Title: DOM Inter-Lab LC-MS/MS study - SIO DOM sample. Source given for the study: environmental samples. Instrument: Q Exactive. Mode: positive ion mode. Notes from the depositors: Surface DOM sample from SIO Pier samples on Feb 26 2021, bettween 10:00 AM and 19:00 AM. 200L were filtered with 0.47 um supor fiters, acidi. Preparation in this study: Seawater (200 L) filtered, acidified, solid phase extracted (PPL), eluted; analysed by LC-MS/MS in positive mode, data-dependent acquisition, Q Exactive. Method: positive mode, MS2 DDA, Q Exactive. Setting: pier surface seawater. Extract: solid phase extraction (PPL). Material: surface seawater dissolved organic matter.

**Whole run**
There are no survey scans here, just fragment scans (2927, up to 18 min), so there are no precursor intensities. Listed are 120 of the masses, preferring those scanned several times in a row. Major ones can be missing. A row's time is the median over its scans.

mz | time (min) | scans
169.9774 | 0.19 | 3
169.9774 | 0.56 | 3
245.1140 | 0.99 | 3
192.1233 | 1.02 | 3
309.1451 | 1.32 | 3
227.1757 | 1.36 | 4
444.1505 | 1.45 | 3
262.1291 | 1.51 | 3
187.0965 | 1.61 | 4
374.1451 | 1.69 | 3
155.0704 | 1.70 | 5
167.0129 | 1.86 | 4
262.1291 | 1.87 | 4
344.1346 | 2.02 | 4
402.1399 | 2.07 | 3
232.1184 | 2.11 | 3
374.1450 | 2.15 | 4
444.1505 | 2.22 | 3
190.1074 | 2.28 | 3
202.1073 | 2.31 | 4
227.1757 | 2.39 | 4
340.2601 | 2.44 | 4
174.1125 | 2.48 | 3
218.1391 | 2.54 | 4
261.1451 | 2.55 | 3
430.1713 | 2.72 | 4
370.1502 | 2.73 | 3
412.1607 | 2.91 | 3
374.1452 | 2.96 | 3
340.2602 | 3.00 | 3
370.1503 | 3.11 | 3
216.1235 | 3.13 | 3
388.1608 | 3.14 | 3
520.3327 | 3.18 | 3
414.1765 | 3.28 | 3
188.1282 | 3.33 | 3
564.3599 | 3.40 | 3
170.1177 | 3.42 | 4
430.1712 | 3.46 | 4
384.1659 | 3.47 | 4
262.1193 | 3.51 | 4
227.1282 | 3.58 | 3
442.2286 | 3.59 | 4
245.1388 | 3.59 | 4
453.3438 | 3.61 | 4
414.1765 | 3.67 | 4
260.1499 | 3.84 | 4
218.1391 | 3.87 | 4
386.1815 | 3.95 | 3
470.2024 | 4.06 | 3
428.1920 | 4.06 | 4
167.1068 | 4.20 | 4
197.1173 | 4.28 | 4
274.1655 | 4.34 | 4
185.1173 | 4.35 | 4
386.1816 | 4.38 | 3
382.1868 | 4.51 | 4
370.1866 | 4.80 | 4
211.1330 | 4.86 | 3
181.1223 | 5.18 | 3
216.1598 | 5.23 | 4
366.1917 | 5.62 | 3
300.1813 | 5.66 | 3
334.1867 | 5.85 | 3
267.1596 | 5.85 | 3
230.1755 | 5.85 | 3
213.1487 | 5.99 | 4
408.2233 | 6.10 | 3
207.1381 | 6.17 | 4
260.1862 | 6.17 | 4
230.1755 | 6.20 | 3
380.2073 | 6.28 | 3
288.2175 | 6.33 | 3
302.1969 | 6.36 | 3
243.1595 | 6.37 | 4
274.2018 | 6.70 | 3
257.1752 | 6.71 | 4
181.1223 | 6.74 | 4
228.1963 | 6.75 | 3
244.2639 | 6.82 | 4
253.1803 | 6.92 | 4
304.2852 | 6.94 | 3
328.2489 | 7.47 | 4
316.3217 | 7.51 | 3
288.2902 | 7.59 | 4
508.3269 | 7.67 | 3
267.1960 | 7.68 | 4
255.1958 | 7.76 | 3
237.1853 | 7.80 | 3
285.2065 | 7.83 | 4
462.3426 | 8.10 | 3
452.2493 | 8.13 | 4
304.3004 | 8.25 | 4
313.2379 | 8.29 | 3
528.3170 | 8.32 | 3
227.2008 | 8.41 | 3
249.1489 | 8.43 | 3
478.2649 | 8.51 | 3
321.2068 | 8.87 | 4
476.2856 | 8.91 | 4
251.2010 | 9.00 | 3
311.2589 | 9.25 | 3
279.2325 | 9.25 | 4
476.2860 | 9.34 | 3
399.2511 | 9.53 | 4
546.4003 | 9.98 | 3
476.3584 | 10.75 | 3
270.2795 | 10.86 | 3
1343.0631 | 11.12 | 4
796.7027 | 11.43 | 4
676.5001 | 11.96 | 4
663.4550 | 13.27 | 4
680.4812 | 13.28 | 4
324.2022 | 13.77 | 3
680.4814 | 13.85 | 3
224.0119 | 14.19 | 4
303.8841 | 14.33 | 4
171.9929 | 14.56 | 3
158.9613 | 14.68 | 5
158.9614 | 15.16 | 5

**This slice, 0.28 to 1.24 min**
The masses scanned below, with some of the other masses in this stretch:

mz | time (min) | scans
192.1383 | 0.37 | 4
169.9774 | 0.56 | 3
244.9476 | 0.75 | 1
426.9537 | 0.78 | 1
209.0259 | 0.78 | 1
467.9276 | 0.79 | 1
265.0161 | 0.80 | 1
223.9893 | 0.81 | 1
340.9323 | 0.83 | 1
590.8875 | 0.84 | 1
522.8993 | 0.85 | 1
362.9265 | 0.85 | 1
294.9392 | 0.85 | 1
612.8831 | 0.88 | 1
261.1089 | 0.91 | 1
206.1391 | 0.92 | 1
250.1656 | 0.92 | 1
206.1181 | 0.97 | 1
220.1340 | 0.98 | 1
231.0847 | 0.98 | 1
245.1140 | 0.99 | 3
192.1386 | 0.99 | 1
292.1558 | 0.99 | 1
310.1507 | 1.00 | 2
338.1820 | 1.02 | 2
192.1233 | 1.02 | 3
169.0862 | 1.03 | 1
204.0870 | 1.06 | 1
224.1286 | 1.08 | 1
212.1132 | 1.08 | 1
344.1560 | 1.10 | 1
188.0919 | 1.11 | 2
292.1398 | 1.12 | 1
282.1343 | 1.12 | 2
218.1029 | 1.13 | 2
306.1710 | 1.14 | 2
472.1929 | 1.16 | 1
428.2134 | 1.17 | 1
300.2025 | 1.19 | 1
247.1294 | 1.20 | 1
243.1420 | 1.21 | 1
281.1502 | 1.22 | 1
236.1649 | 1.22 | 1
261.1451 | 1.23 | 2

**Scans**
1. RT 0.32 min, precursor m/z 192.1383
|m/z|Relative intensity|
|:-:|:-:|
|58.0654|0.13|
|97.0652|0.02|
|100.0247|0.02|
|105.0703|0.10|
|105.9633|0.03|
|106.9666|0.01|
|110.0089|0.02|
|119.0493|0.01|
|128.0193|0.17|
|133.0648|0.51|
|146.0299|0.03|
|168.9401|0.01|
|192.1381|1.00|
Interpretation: Ion formula C12H18NO+; adduct and structure open.
Assigned peaks: 58.0654: C3H8N+; 105.0703: C8H9+ (C4H9NO lost); 133.0648: C9H9O+ (C3H9N lost); 192.1381: precursor

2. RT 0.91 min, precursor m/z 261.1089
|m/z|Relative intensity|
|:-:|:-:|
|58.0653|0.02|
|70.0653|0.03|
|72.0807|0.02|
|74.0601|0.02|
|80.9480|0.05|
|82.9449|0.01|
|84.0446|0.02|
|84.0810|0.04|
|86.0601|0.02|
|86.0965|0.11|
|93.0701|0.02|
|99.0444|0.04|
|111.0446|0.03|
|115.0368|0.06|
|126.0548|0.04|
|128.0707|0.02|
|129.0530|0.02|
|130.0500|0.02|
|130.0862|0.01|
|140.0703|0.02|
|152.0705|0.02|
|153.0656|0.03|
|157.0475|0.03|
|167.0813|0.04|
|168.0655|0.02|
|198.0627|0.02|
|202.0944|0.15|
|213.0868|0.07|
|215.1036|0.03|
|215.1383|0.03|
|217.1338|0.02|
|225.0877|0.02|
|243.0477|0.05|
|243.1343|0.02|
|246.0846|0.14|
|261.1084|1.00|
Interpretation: Tentative composition C10H17N2O6+. Likely class: Carboxylic acids and derivatives.
Assigned peaks: 58.0653: C3H8N+; 70.0653: C4H8N+; 72.0807: C4H10N+; 74.0601: C3H8NO+; 84.0446: C4H6NO+; 84.0810: C5H10N+; 86.0601: C4H8NO+; 86.0965: C5H12N+; 93.0701: C7H9+; 99.0444: C5H7O2+; 111.0446: C6H7O2+; 126.0548: C6H8NO2+; 128.0707: C6H10NO2+; 130.0500: C5H8NO3+; 130.0862: C6H12NO2+; 140.0703: C7H10NO2+; 152.0705: C8H10NO2+; 153.0656: C7H9N2O2+; 167.0813: C8H11N2O2+ (C2H6O4 lost); 168.0655: C8H10NO3+ (C2H7NO3 lost); 213.0868: C9H13N2O4+ (CH4O2 lost); 215.1036: C9H15N2O4+ (CH2O2 lost); 225.0877: C10H13N2O4+ (2 H2O lost); 246.0846: C9H14N2O6+•; 261.1084: precursor

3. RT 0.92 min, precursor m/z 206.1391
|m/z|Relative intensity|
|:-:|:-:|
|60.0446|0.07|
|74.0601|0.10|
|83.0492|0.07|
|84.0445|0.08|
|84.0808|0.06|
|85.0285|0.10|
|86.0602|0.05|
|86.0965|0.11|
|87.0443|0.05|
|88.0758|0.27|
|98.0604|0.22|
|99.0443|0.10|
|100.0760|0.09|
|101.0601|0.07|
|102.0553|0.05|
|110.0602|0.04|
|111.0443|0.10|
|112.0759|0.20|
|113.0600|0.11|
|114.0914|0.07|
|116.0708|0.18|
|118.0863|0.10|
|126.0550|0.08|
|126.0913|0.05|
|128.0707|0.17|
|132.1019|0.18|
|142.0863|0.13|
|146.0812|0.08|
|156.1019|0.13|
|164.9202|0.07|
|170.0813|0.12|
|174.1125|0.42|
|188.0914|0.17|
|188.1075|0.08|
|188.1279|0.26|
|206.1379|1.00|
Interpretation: Ion formula C9H20NO4+; adduct and structure open.
Assigned peaks: 60.0446: C2H6NO+; 74.0601: C3H8NO+; 83.0492: C5H7O+; 84.0445: C4H6NO+; 84.0808: C5H10N+; 85.0285: C4H5O2+; 86.0602: C4H8NO+; 86.0965: C5H12N+; 87.0443: C4H7O2+; 88.0758: C4H10NO+; 98.0604: C5H8NO+; 99.0443: C5H7O2+; 100.0760: C5H10NO+; 101.0601: C5H9O2+; 102.0553: C4H8NO2+; 110.0602: C6H8NO+; 111.0443: C6H7O2+; 112.0759: C6H10NO+; 113.0600: C6H9O2+; 114.0914: C6H12NO+ (C3H8O3 lost); 116.0708: C5H10NO2+ (C4H10O2 lost); 118.0863: C5H12NO2+ (C4H8O2 lost); 126.0550: C6H8NO2+; 126.0913: C7H12NO+; 128.0707: C6H10NO2+; 132.1019: C6H14NO2+ (C3H6O2 lost); 142.0863: C7H12NO2+; 146.0812: C6H12NO3+ (C3H8O lost); 156.1019: C8H14NO2+; 174.1125: C8H16NO3+ (CH4O lost); 188.1279: C9H18NO3+ (H2O lost); 206.1379: precursor

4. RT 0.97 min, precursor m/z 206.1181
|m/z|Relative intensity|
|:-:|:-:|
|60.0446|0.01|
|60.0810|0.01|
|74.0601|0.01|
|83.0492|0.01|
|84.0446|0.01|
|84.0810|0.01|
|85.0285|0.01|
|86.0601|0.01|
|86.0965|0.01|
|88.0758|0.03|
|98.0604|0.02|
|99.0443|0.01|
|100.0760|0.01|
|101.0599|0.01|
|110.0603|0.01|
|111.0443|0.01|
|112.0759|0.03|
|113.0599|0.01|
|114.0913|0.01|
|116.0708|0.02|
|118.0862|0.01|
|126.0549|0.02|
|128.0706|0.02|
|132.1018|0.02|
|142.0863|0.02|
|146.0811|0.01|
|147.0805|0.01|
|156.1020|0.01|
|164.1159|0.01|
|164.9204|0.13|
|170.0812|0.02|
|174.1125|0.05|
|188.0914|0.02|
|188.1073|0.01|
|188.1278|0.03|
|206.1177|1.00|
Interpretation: Tentative composition C12H16NO2+. This ion alone may not settle the call.

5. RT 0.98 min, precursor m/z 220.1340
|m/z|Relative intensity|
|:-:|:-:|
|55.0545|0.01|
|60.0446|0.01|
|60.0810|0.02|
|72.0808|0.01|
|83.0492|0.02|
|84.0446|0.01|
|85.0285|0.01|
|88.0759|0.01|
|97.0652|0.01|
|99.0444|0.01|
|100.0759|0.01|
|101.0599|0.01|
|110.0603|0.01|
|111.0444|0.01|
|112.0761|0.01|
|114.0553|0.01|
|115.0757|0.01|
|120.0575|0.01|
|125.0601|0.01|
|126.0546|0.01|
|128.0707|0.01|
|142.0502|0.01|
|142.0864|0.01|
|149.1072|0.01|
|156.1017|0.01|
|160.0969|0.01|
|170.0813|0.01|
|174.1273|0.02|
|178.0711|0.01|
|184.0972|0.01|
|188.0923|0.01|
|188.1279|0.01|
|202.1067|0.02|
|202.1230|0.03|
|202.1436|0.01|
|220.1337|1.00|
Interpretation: Likely formula C13H17NO2 ([M+H]+, ion C13H18NO2+).
Candidates for C13H17NO2 [M+H]+, with the chance of each: Pethidinic acid, CN1CCC(C(=O)O)(c2ccccc2)CC1: 0.38; something else: 0.62
Assigned peaks: 55.0545: C4H7+; 60.0446: C2H6NO+; 60.0810: C3H10N+; 72.0808: C4H10N+; 83.0492: C5H7O+; 84.0446: C4H6NO+; 85.0285: C4H5O2+; 88.0759: C4H10NO+; 97.0652: C6H9O+; 99.0444: C5H7O2+; 100.0759: C5H10NO+; 101.0599: C5H9O2+; 110.0603: C6H8NO+; 111.0444: C6H7O2+; 112.0761: C6H10NO+; 114.0553: C5H8NO2+; 115.0757: C6H11O2+; 120.0575: C8H8O+•; 125.0601: C7H9O2+ (C6H9N lost); 126.0546: C6H8NO2+ (C7H10 lost); 128.0707: C6H10NO2+ (C7H8 lost); 142.0864: C7H12NO2+ (C6H6 lost); 156.1017: C8H14NO2+ (C5H4 lost); 174.1273: C12H16N+ (CH2O2 lost); 202.1230: C13H16NO+ (H2O lost); 220.1337: precursor

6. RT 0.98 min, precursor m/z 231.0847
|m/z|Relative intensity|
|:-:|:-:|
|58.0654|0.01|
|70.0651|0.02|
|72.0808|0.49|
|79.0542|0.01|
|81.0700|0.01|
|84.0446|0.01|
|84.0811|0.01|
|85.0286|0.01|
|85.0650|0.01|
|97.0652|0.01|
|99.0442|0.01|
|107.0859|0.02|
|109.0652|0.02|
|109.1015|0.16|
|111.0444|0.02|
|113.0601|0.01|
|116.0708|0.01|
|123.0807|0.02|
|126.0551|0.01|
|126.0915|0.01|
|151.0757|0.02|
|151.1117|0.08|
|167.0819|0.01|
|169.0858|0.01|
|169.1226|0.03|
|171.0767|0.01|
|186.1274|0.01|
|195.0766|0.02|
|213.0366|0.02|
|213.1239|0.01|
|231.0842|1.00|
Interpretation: Tentative composition C8H16NaO6+. This spectrum alone may not be enough to confirm it.

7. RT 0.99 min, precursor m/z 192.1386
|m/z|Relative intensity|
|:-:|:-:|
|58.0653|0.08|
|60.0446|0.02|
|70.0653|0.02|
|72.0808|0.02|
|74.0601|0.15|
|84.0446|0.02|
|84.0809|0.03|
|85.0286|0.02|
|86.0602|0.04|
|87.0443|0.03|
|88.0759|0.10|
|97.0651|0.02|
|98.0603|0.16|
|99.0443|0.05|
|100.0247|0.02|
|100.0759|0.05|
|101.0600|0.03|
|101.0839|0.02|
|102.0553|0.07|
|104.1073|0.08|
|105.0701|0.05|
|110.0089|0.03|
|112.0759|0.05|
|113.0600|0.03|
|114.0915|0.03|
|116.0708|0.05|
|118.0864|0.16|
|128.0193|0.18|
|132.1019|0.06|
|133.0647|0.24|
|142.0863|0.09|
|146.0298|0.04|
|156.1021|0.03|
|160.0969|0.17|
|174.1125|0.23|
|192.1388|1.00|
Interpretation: Likely formula C12H17NO ([M+H]+, ion C12H18NO+).

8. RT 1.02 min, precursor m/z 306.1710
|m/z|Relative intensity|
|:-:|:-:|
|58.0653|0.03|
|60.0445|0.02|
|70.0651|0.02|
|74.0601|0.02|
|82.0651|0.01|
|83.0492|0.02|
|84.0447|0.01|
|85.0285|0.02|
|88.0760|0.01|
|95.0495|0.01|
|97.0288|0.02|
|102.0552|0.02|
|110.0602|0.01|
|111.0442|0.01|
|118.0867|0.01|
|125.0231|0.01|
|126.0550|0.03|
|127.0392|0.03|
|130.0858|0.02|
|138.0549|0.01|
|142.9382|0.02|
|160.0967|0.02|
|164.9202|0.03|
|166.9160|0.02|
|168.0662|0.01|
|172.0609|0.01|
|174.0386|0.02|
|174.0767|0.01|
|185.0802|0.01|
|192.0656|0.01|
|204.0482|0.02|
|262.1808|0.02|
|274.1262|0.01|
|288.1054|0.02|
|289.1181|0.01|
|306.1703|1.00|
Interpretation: Tentative composition C17H24NO4+.
Candidates for C17H23NO4 [M+H]+, with the chance of each: OCCN(CCO)CC(O)COc1cccc2ccccc12: 0.15; something else: 0.85
Assigned peaks: 58.0653: C3H8N+; 60.0445: C2H6NO+; 70.0651: C4H8N+; 74.0601: C3H8NO+; 82.0651: C5H8N+; 83.0492: C5H7O+; 84.0447: C4H6NO+; 85.0285: C4H5O2+; 88.0760: C4H10NO+; 95.0495: C6H7O+; 97.0288: C5H5O2+; 102.0552: C4H8NO2+; 110.0602: C6H8NO+; 111.0442: C6H7O2+; 118.0867: C5H12NO2+; 125.0231: C6H5O3+; 126.0550: C6H8NO2+; 127.0392: C6H7O3+; 130.0858: C6H12NO2+; 138.0549: C7H8NO2+; 160.0967: C7H14NO3+; 168.0662: C8H10NO3+; 172.0609: C7H10NO4+; 174.0767: C7H12NO4+; 185.0802: C9H13O4+; 192.0656: C10H10NO3+; 262.1808: C16H24NO2+ (CO2 lost); 306.1703: precursor

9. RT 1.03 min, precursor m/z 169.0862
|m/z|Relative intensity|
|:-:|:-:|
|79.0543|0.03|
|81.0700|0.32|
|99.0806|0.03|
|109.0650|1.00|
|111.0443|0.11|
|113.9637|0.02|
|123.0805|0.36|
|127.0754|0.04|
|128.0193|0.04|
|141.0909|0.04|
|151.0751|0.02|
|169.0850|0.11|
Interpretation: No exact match. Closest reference: Vanylglycol, COc1cc(C(O)CO)ccc1O ([M+H-H2O]+ 167.0703), shifted by +2.0157 (+H2). That gives C9H13O3+. The formula is firmer than the structure.
Assigned peaks: 79.0543: C6H7+ (C3H6O3 lost); 81.0700: C6H9+ (C3H4O3 lost); 109.0650: C7H9O+ (C2H4O2 lost); 111.0443: C6H7O2+ (C3H6O lost); 127.0754: C7H11O2+ (C2H2O lost); 151.0751: C9H11O2+ (H2O lost); 169.0850: precursor

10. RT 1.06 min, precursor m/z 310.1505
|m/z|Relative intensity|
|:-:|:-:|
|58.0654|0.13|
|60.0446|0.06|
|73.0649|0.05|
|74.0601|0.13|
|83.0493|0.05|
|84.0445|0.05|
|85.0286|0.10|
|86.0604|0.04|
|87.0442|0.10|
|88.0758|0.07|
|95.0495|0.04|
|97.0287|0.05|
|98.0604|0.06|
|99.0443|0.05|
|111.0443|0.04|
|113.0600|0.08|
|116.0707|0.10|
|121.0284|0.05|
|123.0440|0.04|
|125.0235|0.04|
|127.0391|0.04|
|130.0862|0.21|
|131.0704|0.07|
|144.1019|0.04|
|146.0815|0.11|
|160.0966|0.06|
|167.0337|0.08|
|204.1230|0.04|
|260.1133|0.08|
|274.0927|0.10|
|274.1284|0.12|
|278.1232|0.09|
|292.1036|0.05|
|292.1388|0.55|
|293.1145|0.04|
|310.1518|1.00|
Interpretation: Ion formula C12H24NO8+; adduct and structure open.
Assigned peaks: 58.0654: C3H8N+; 60.0446: C2H6NO+; 73.0649: C4H9O+; 74.0601: C3H8NO+; 83.0493: C5H7O+; 84.0445: C4H6NO+; 85.0286: C4H5O2+; 86.0604: C4H8NO+; 87.0442: C4H7O2+; 88.0758: C4H10NO+; 95.0495: C6H7O+; 97.0287: C5H5O2+; 98.0604: C5H8NO+; 99.0443: C5H7O2+; 111.0443: C6H7O2+; 113.0600: C6H9O2+; 116.0707: C5H10NO2+; 121.0284: C7H5O2+; 123.0440: C7H7O2+; 125.0235: C6H5O3+; 127.0391: C6H7O3+; 130.0862: C6H12NO2+; 131.0704: C6H11O3+; 144.1019: C7H14NO2+; 146.0815: C6H12NO3+; 160.0966: C7H14NO3+; 167.0337: C8H7O4+; 204.1230: C9H18NO4+; 260.1133: C11H18NO6+; 274.1284: C12H20NO6+ (2 H2O lost); 278.1232: C11H20NO7+ (CH4O lost); 292.1388: C12H22NO7+ (H2O lost); 310.1518: precursor

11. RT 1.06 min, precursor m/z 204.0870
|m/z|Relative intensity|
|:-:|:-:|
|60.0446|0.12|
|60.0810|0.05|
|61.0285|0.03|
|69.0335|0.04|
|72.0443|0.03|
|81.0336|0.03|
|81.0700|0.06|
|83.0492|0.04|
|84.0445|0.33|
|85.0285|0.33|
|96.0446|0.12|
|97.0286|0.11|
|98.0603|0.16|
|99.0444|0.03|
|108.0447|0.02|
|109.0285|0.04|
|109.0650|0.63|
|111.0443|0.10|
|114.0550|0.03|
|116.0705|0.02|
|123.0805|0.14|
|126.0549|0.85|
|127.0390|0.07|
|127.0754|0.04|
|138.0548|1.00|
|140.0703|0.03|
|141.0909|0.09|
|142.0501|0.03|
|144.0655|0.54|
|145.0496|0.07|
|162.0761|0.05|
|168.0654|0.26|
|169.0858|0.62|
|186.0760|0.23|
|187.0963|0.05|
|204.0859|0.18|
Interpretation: Ion formula C8H14NO5+; adduct and structure open.
Assigned peaks: 60.0446: C2H6NO+; 60.0810: C3H10N+; 81.0700: C6H9+; 84.0445: C4H6NO+; 85.0285: C4H5O2+; 96.0446: C5H6NO+; 97.0286: C5H5O2+; 98.0603: C5H8NO+; 109.0285: C6H5O2+; 109.0650: C7H9O+ (CH5NO4 lost); 111.0443: C6H7O2+ (C2H7NO3 lost); 126.0549: C6H8NO2+ (C2H6O3 lost); 127.0390: C6H7O3+ (C2H7NO2 lost); 127.0754: C7H11O2+ (CH3NO3 lost); 138.0548: C7H8NO2+; 144.0655: C6H10NO3+ (C2H4O2 lost); 145.0496: C6H9O4+ (C2H5NO lost); 162.0761: C6H12NO4+ (C2H2O lost); 168.0654: C8H10NO3+ (2 H2O lost); 186.0760: C8H12NO4+ (H2O lost); 204.0859: precursor

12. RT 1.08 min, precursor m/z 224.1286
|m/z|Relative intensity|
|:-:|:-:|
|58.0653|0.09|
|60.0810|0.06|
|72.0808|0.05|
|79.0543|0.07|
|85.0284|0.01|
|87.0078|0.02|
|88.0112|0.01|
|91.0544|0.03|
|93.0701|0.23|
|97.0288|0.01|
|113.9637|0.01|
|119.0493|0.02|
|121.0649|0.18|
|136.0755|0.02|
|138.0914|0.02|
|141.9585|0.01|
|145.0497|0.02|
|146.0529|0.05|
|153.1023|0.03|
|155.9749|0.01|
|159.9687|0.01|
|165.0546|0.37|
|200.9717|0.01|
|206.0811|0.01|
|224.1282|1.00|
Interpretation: Ion formula C12H18NO3+; adduct and structure open.
Candidates for C12H18NO3 [M]+, with the chance of each: tyrosine betaine, C[N+](C)(C)C(Cc1ccc(O)cc1)C(=O)O: 0.10; C[N+](C)(C)CC(OC(=O)O)c1ccccc1 (in silico): 0.05; something else: 0.85
Assigned peaks: 58.0653: C3H8N+; 60.0810: C3H10N+; 72.0808: C4H10N+; 79.0543: C6H7+; 87.0078: C3H3O3+; 91.0544: C7H7+; 93.0701: C7H9+; 119.0493: C8H7O+; 121.0649: C8H9O+; 136.0755: C8H10NO+ (C4H8O2 lost); 138.0914: C8H12NO+ (C4H6O2 lost); 165.0546: C9H9O3+ (C3H9N lost); 224.1282: precursor

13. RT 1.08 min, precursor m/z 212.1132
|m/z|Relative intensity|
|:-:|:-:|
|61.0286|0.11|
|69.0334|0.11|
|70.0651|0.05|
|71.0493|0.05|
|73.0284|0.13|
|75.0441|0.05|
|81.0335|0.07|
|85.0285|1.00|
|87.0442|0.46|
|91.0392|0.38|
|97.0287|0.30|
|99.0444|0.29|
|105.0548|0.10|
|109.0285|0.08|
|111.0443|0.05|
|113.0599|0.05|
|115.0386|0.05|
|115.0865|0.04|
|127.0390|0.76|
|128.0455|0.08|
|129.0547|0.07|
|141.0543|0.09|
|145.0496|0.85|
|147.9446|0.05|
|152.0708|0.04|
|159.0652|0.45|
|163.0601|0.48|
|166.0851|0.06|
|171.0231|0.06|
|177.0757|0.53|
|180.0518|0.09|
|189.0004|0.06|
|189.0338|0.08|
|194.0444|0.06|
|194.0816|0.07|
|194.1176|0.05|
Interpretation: Likely formula C7H14O6 ([M+NH4]+, ion C7H18NO6+). Likely class: Organooxygen compounds.
Candidates for C7H14O6 [M+NH4]+, with the chance of each: Methyl beta-galactoside, COC1OC(CO)C(O)C(O)C1O: 0.48; 1-(5-hydroxy-4-methoxy-1,3-dioxan-2-yl)ethane-1,2-diol, COC1OC(C(O)CO)OCC1O: 0.11; something else: 0.41
Assigned peaks: 61.0286: C2H5O2+; 69.0334: C4H5O+; 71.0493: C4H7O+; 73.0284: C3H5O2+; 75.0441: C3H7O2+; 81.0335: C5H5O+; 85.0285: C4H5O2+; 87.0442: C4H7O2+; 91.0392: C3H7O3+; 97.0287: C5H5O2+; 99.0444: C5H7O2+; 105.0548: C4H9O3+; 109.0285: C6H5O2+; 111.0443: C6H7O2+; 113.0599: C6H9O2+; 115.0386: C5H7O3+; 127.0390: C6H7O3+; 129.0547: C6H9O3+; 141.0543: C7H9O3+; 145.0496: C6H9O4+; 159.0652: C7H11O4+ (2 H2O + NH3 lost); 163.0601: C6H11O5+; 177.0757: C7H13O5+ (H2O + NH3 lost)

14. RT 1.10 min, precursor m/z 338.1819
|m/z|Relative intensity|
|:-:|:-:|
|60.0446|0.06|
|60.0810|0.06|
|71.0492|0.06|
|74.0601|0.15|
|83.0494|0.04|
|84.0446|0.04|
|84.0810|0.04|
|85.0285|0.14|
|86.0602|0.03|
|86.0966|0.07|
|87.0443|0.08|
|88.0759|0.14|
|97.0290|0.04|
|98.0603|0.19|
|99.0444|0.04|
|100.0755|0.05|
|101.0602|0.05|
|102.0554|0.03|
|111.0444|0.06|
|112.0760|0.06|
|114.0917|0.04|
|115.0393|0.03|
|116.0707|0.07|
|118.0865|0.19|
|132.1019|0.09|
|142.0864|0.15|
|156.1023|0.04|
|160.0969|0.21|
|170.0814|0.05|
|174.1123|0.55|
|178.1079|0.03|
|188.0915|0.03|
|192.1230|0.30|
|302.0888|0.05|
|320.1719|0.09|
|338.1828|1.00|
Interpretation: Ion formula C14H28NO8+; adduct and structure open.
Assigned peaks: 60.0446: C2H6NO+; 60.0810: C3H10N+; 71.0492: C4H7O+; 74.0601: C3H8NO+; 83.0494: C5H7O+; 84.0446: C4H6NO+; 84.0810: C5H10N+; 85.0285: C4H5O2+; 86.0602: C4H8NO+; 86.0966: C5H12N+; 87.0443: C4H7O2+; 88.0759: C4H10NO+; 97.0290: C5H5O2+; 98.0603: C5H8NO+; 99.0444: C5H7O2+; 100.0755: C5H10NO+; 101.0602: C5H9O2+; 102.0554: C4H8NO2+; 111.0444: C6H7O2+; 112.0760: C6H10NO+; 114.0917: C6H12NO+; 115.0393: C5H7O3+; 116.0707: C5H10NO2+; 118.0865: C5H12NO2+; 132.1019: C6H14NO2+; 142.0864: C7H12NO2+; 156.1023: C8H14NO2+; 160.0969: C7H14NO3+; 170.0814: C8H12NO3+; 174.1123: C8H16NO3+; 178.1079: C7H16NO4+; 188.0915: C8H14NO4+; 192.1230: C8H18NO4+; 320.1719: C14H26NO7+ (H2O lost); 338.1828: precursor

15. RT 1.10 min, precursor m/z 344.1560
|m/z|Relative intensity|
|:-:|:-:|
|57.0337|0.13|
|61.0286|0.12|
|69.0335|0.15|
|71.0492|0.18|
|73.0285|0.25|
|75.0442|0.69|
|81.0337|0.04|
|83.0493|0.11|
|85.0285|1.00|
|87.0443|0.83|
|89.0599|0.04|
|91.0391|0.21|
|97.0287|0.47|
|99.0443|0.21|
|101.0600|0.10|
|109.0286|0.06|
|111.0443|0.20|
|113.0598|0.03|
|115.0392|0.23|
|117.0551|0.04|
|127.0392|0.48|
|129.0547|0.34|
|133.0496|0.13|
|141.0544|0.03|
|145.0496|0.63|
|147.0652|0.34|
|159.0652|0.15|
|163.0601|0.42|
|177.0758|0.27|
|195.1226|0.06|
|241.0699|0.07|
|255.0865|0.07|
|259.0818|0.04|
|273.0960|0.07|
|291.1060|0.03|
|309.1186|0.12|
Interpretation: Likely formula C12H22O10 ([M+NH4]+, ion C12H26NO10+). Likely class: Organooxygen compounds.
Assigned peaks: 57.0337: C3H5O+; 61.0286: C2H5O2+; 69.0335: C4H5O+; 71.0492: C4H7O+; 73.0285: C3H5O2+; 75.0442: C3H7O2+; 83.0493: C5H7O+; 85.0285: C4H5O2+; 87.0443: C4H7O2+; 91.0391: C3H7O3+; 97.0287: C5H5O2+; 99.0443: C5H7O2+; 101.0600: C5H9O2+; 109.0286: C6H5O2+; 111.0443: C6H7O2+; 115.0392: C5H7O3+; 117.0551: C5H9O3+; 127.0392: C6H7O3+; 129.0547: C6H9O3+; 133.0496: C5H9O4+; 145.0496: C6H9O4+; 147.0652: C6H11O4+; 159.0652: C7H11O4+; 163.0601: C6H11O5+; 177.0758: C7H13O5+; 195.1226: C8H19O5+; 241.0699: C11H13O6+; 255.0865: C12H15O6+; 273.0960: C12H17O7+; 309.1186: C12H21O9+ (H2O + NH3 lost)

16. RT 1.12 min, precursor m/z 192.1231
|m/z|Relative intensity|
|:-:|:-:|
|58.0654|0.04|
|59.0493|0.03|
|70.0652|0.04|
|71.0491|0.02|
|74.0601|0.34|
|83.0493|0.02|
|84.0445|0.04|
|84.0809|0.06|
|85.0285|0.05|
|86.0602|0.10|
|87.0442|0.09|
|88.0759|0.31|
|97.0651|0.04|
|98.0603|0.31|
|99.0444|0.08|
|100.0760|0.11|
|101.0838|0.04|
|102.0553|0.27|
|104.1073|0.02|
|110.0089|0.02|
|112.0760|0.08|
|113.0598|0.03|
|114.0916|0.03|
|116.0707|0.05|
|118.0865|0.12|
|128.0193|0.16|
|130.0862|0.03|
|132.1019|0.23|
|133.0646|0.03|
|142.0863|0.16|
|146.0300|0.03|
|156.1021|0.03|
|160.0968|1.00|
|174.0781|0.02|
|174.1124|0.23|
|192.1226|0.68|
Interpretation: Ion formula C8H18NO4+; adduct and structure open.
Assigned peaks: 74.0601: C3H8NO+; 84.0809: C5H10N+; 85.0285: C4H5O2+; 86.0602: C4H8NO+; 87.0442: C4H7O2+; 88.0759: C4H10NO+; 98.0603: C5H8NO+; 99.0444: C5H7O2+; 100.0760: C5H10NO+ (C3H8O3 lost); 102.0553: C4H8NO2+ (C4H10O2 lost); 112.0760: C6H10NO+; 116.0707: C5H10NO2+ (C3H8O2 lost); 118.0865: C5H12NO2+ (C3H6O2 lost); 132.1019: C6H14NO2+ (C2H4O2 lost); 142.0863: C7H12NO2+; 160.0968: C7H14NO3+ (CH4O lost); 174.1124: C8H16NO3+ (H2O lost); 192.1226: precursor

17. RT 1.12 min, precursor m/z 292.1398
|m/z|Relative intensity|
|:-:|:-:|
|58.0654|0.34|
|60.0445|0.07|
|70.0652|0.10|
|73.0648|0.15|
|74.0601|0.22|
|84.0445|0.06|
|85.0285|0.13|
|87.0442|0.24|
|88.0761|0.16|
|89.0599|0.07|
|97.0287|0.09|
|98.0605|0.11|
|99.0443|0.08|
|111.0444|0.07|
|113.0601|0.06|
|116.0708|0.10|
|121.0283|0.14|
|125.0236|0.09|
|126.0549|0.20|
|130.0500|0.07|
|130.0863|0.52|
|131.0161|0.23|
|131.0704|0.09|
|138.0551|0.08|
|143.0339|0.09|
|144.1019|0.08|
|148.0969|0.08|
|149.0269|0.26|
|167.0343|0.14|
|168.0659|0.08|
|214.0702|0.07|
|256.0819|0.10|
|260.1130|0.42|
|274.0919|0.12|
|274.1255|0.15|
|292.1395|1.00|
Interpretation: Tentative composition C12H22NO7+.
Candidates for C12H21NO7 [M+H]+, with the chance of each: COC1OC(CO)C(O)C(O)C1OC(=O)C1CCCN1: 0.08; C=CC(=O)NCCCOC1OC(CO)C(O)C(O)C1O: 0.04; something else: 0.88
Assigned peaks: 58.0654: C3H8N+; 60.0445: C2H6NO+; 70.0652: C4H8N+; 73.0648: C4H9O+; 74.0601: C3H8NO+; 84.0445: C4H6NO+; 85.0285: C4H5O2+; 87.0442: C4H7O2+; 88.0761: C4H10NO+; 89.0599: C4H9O2+; 97.0287: C5H5O2+; 98.0605: C5H8NO+; 99.0443: C5H7O2+; 111.0444: C6H7O2+; 113.0601: C6H9O2+; 116.0708: C5H10NO2+; 121.0283: C7H5O2+; 125.0236: C6H5O3+; 126.0549: C6H8NO2+; 130.0500: C5H8NO3+; 130.0863: C6H12NO2+; 131.0704: C6H11O3+; 138.0551: C7H8NO2+; 143.0339: C6H7O4+; 144.1019: C7H14NO2+; 148.0969: C6H14NO3+; 260.1130: C11H18NO6+ (CH4O lost); 292.1395: precursor

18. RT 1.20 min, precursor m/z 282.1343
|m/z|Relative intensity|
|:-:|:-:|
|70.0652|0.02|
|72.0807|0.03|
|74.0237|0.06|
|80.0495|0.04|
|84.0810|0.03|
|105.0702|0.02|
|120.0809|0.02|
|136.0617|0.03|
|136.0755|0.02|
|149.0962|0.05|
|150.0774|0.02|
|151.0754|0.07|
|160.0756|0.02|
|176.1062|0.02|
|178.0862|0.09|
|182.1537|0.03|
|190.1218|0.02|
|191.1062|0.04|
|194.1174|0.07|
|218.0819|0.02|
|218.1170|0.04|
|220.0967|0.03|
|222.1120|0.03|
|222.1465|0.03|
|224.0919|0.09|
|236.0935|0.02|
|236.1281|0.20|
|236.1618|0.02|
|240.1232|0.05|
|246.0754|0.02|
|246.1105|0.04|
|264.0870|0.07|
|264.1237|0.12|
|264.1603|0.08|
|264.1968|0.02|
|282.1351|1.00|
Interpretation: Likely formula C14H19NO5 ([M+H]+, ion C14H20NO5+).
Assigned peaks: 70.0652: C4H8N+; 72.0807: C4H10N+; 74.0237: C2H4NO2+; 80.0495: C5H6N+; 84.0810: C5H10N+; 105.0702: C8H9+; 120.0809: C8H10N+; 136.0755: C8H10NO+; 149.0962: C10H13O+; 151.0754: C9H11O2+; 160.0756: C10H10NO+; 176.1062: C11H14NO+; 178.0862: C10H12NO2+; 182.1537: C11H20NO+ (C3O4 lost); 191.1062: C12H15O2+ (C2H5NO3 lost); 194.1174: C11H16NO2+ (C3H4O3 lost); 218.0819: C12H12NO3+; 218.1170: C13H16NO2+ (CH2O2 + H2O lost); 220.0967: C12H14NO3+ (C2H6O2 lost); 222.1120: C12H16NO3+ (C2H4O2 lost); 224.0919: C11H14NO4+ (C3H6O lost); 236.1281: C13H18NO3+ (CH2O2 lost); 240.1232: C12H18NO4+ (C2H2O lost); 264.1237: C14H18NO4+ (H2O lost); 282.1351: precursor

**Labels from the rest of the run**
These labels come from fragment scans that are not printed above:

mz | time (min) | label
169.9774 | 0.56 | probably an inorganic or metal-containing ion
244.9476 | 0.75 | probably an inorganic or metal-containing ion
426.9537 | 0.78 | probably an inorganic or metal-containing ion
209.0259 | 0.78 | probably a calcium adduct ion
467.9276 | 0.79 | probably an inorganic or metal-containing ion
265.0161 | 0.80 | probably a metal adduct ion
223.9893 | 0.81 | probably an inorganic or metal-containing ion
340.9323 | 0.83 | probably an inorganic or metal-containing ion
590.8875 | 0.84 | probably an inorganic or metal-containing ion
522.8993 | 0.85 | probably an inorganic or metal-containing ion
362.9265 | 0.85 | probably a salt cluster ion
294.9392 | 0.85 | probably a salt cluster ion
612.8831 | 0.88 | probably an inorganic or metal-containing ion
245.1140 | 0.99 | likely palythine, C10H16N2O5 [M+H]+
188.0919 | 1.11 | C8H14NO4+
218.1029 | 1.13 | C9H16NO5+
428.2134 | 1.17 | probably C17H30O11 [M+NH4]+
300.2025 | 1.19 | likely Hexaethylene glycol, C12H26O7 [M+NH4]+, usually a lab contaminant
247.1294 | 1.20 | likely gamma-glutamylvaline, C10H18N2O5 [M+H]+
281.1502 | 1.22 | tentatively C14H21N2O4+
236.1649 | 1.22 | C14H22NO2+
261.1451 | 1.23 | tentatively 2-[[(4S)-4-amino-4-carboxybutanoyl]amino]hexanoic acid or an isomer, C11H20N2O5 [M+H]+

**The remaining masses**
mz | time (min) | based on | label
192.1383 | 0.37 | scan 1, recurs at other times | C12H18NO+ (perhaps background, or a peak's tail)
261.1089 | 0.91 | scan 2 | tentatively C10H17N2O6+
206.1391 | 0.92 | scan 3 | C9H20NO4+
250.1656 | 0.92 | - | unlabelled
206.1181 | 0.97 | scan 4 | tentatively C12H16NO2+
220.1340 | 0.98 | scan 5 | probably C13H17NO2 [M+H]+
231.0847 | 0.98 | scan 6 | tentatively C8H16NaO6+
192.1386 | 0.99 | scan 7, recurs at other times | probably C12H17NO [M+H]+ (perhaps background, or a peak's tail)
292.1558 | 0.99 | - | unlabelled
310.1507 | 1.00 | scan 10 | C12H24NO8+
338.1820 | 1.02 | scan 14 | C14H28NO8+
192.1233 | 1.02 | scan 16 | C8H18NO4+
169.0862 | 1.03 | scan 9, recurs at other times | C9H13O3+ (perhaps background, or a peak's tail)
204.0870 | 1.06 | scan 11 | C8H14NO5+
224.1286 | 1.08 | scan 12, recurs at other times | C12H18NO3+ (perhaps background, or a peak's tail)
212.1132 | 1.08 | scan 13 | probably C7H14O6 [M+NH4]+
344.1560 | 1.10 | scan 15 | probably C12H22O10 [M+NH4]+
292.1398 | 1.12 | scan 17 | tentatively C12H22NO7+
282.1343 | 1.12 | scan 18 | probably C14H19NO5 [M+H]+
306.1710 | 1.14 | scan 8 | tentatively C17H24NO4+
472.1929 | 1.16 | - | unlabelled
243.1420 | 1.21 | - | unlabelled